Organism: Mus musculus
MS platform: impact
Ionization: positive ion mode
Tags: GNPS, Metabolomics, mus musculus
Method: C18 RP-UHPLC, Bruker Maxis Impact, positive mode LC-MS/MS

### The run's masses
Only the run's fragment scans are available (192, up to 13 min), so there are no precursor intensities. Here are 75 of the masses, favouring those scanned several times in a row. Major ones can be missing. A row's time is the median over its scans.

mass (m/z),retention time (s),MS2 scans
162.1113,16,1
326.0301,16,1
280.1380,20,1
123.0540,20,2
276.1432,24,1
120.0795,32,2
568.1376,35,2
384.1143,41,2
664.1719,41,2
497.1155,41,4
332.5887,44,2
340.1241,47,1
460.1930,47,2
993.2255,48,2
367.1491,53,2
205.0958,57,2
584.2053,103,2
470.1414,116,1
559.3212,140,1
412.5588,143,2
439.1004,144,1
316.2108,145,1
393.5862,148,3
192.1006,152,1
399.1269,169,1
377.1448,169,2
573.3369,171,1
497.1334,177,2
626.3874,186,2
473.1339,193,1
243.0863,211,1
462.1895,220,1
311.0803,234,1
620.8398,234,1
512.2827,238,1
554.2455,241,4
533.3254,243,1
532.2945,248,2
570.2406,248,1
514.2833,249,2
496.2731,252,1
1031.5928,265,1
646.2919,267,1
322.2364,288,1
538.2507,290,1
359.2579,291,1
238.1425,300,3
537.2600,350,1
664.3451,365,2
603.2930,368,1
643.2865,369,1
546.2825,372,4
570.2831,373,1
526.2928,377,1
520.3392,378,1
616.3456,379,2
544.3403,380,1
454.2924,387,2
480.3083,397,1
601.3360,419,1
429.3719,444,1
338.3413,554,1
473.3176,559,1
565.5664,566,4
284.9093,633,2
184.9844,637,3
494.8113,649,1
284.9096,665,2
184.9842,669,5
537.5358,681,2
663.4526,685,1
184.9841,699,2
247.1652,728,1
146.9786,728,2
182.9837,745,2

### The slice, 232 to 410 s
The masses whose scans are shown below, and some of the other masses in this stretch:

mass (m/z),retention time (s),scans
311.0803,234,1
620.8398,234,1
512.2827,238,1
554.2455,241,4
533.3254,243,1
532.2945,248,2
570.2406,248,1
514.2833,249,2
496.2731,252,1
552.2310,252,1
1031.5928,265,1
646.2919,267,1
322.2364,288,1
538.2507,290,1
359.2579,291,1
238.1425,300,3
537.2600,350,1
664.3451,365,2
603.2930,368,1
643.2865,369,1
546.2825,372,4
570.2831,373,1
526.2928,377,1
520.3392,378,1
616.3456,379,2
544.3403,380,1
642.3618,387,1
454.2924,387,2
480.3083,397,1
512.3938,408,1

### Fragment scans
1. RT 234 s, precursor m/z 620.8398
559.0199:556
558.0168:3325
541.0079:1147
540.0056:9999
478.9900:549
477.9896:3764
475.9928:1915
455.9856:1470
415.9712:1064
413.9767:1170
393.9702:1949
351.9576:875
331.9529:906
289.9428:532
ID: Likely inorganic or metal-containing ion. (p = 0.80)

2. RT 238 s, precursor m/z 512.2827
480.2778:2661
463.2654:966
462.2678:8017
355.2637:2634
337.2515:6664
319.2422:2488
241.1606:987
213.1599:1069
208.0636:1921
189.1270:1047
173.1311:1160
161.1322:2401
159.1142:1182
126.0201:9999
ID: Low-mass fragments fit 173.1311 C13H17+.

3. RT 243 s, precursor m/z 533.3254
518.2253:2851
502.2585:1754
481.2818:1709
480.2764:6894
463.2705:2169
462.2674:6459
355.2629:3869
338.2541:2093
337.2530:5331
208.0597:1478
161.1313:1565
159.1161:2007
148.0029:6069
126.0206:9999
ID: Likely taurohyocholic acid, CC(CCC(=O)NCCS(=O)(=O)O)C1CCC2C3C(O)C(O)C4CC(O)CCC4(C)C3CCC12C or a close isomer (C26H45NO7S, [M+NH4]+). (p = 0.80). Likely class: Steroids and steroid derivatives.
Annotated peaks: 480.2764 C26H42NO5S+ (loss of 2 H2O + NH3) | 355.2629 C21H39O2S+ | 337.2530 C21H37OS+ | 208.0597 C10H10NO4+ | 161.1313 C12H17+ | 159.1161 C12H15+ | 126.0206 C2H8NO3S+
Ranked candidates for C26H45NO7S [M+NH4]+: taurohyocholic acid, CC(CCC(=O)NCCS(=O)(=O)O)C1CCC2C3C(O)C(O)C4CC(O)CCC4(C)C3CCC12C (0.18) | CC(CCC(=O)NCCS(=O)(=O)O)C1CCC2C3(O)CCC4CC(O)CCC4(C)C3CC(O)C12C (0.06) | something else (0.76)

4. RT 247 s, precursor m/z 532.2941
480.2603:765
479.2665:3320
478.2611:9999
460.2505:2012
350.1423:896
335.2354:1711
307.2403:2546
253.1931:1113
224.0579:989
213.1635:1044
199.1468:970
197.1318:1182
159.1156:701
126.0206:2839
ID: Ion C26H46NO8S+, likely [M+H]+ of C26H45NO8S; structure open.

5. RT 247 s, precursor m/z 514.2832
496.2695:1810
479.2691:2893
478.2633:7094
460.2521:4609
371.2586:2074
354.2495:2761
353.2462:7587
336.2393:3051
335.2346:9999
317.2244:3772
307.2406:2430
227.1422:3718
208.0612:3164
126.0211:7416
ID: [M+H]+ of C26H43NO7S; best candidate, uncertain: 7-oxo-taurodeoxycholate, CC(CCC(=O)NCCS(=O)(=O)O)C1CCC2C3C(=O)CC4CC(O)CCC4(C)C3CC(O)C12C. (p = 0.69). Likely class: Steroids and steroid derivatives.
Annotated peaks: 496.2695 C26H42NO6S+ (loss of H2O) | 371.2586 C21H39O3S+ | 353.2462 C24H33O2+ | 335.2346 C24H31O+ | 317.2244 C24H29+ | 307.2406 C23H31+ | 227.1422 C16H19O+ | 208.0612 C7H14NO4S+ | 126.0211 C2H8NO3S+
Ranked candidates for C26H43NO7S [M+H]+: 7-oxo-taurodeoxycholate, CC(CCC(=O)NCCS(=O)(=O)O)C1CCC2C3C(=O)CC4CC(O)CCC4(C)C3CC(O)C12C (0.69) | something else (0.31)

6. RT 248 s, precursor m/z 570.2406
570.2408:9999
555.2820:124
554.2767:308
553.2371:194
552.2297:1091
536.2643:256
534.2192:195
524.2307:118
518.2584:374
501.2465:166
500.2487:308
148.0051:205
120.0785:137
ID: Neutral losses: CH2O2 to 524.2307. Candidate ion formulas, none certain: C30H37FN3O5S+ 0.09.

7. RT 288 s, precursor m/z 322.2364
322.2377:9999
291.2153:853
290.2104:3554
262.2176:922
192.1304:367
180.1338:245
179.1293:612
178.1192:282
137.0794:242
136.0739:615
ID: Candidate ion formulas, none certain: C19H32NO3+ 0.57. Top candidate: [M+H]+ of C19H31NO3. Assuming C19H32NO3+: fragment formulas: 290.2104 C18H28NO2+, 136.0739 C8H10NO+.

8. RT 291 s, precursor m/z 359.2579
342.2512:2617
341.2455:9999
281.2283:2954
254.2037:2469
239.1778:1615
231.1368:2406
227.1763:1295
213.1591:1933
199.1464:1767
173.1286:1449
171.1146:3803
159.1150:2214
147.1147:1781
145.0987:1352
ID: The ion is C23H35O3+. (p = 0.98). Likely class: Steroids and steroid derivatives. A better scan would help confirm this.
Annotated peaks: 341.2455 C23H33O2+ (loss of H2O) | 239.1778 C18H23+ | 231.1368 C15H19O2+ | 199.1464 C15H19+ | 171.1146 C13H15+ | 159.1150 C12H15+

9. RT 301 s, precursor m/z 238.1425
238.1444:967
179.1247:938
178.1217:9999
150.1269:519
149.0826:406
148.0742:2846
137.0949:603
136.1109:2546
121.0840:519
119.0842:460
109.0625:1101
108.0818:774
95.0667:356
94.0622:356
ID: Ion C13H20NO3+, likely [M+H]+ of C13H19NO3; structure open. (p = 0.85).
Annotated peaks: 238.1444 precursor | 178.1217 C11H16NO+ (loss of C2H4O2) | 150.1269 C10H16N+ (loss of C3H4O3) | 148.0742 C9H10NO+ (loss of C4H10O2) | 137.0949 C9H13O+ | 136.1109 C9H14N+ | 121.0840 C5H13O3+ | 119.0842 C9H11+

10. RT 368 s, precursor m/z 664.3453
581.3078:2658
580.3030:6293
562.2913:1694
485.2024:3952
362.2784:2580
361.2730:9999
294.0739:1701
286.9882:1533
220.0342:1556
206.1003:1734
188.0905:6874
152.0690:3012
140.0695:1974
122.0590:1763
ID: Ion C31H55NO12P+, likely [M+H]+ of C31H54NO12P; structure open. (p = 0.79).
Annotated peaks: 562.2913 C30H45NO7P+ | 294.0739 C17H12NO4+ | 220.0342 C7H11NO5P+ | 206.1003 C8H16NO5+ | 188.0905 C8H14NO4+ | 152.0690 C8H10NO2+ | 140.0695 C7H10NO2+ | 122.0590 C7H8NO+
Ranked candidates for C31H54NO12P [M+H]+: CCCCCC=CCC=CCC=CCC=CCCCC(=O)OC(CO)COP(=O)(O)OCCNCC1(O)OCC(O)C(O)C1O (in silico) (0.13) | CCCCCC=CCC=CCC=CCC=CCCCC(=O)OCC(O)COP(=O)(O)OCCNCC1(O)OCC(O)C(O)C1O (in silico) (0.06) | something else (0.81)

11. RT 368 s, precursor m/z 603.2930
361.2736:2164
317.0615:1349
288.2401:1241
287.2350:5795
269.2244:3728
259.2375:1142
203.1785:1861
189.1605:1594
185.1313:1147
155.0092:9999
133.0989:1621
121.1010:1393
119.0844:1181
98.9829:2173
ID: Best ion formula, uncertain: C29H48O11P+. (p = 0.73).
Annotated peaks: 317.0615 C9H18O10P+ | 287.2350 C20H31O+ | 269.2244 C20H29+ | 203.1785 C15H23+ | 185.1313 C14H17+ | 155.0092 C3H8O5P+ | 121.1010 C9H13+ | 119.0844 C9H11+ | 98.9829 H4O4P+

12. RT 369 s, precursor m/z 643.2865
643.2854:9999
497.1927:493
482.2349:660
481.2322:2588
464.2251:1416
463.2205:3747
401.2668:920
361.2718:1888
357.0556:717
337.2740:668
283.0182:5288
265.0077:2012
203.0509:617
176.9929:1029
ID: Neutral losses: C6H10O5 to 481.2322, C6H12O6 to 463.2205.

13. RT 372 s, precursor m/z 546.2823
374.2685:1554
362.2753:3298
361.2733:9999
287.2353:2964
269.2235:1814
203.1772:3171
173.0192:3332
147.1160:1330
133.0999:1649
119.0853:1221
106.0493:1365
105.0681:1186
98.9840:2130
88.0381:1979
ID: The ion is C26H45NO9P+. (p = 1.00). Likely class: Glycerophospholipids.
Annotated peaks: 287.2353 C20H31O+ | 269.2235 C20H29+ | 203.1772 C15H23+ | 173.0192 C3H10O6P+ | 147.1160 C11H15+ | 133.0999 C10H13+ | 119.0853 C9H11+ | 106.0493 C3H8NO3+ | 105.0681 C8H9+ | 98.9840 H4O4P+ | 88.0381 C3H6NO2+

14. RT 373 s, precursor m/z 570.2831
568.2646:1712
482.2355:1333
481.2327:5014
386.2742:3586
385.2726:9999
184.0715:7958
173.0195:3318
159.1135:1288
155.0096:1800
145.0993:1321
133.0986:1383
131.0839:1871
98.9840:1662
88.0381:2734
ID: Likely the lipid LPS 22:6 (C28H44NO9P, [M+H]+). (p = 0.80).
Annotated peaks: 481.2327 C25H38O7P+ (loss of C3H7NO2) | 385.2726 C25H37O3+ | 184.0715 C5H15NO4P+ | 173.0195 C3H10O6P+ | 155.0096 C3H8O5P+ | 145.0993 C11H13+ | 131.0839 C10H11+ | 98.9840 H4O4P+ | 88.0381 C3H6NO2+

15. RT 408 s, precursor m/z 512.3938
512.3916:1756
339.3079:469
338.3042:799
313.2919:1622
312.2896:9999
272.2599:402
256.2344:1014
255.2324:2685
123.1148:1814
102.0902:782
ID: Best ion formula, uncertain: C29H54NO6+. A better scan would help confirm this.

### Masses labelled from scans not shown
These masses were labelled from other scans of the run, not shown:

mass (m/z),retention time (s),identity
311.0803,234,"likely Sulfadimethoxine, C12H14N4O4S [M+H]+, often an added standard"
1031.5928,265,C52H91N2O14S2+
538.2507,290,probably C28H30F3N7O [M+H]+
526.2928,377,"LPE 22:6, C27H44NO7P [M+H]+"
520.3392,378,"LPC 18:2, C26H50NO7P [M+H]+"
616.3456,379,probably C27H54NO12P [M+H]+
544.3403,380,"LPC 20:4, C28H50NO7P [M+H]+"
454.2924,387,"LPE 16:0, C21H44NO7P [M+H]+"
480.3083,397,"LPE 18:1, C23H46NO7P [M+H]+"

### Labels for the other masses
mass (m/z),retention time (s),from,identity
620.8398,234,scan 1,probably an inorganic or metal-containing ion
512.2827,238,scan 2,not assigned
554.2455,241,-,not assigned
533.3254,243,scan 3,"likely taurohyocholic acid or an isomer, C26H45NO7S [M+NH4]+"
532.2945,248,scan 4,probably C26H45NO8S [M+H]+
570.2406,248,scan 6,not assigned
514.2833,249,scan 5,"tentatively 7-oxo-taurodeoxycholate, C26H43NO7S [M+H]+"
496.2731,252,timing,probably [M+H-H2O]+ of the molecule that gives 514.2833 (tentatively 7-oxo-taurodeoxycholate)
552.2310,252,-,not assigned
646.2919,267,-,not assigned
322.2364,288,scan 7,not assigned
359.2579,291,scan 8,probably C23H35O3+
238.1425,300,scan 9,probably C13H19NO3 [M+H]+
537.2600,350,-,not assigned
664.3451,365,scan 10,probably C31H54NO12P [M+H]+
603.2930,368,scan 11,tentatively C29H48O11P+
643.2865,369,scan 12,not assigned
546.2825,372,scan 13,C26H45NO9P+
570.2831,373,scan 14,"likely LPS 22:6, C28H44NO9P [M+H]+"
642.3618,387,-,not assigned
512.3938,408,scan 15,tentatively C29H54NO6+

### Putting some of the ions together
- At 249 s, 2 masses probably come from one molecule, tentatively 7-oxo-taurodeoxycholate (C26H43NO7S): 514.2833 [M+H]+ and 496.2731 [M+H-H2O]+.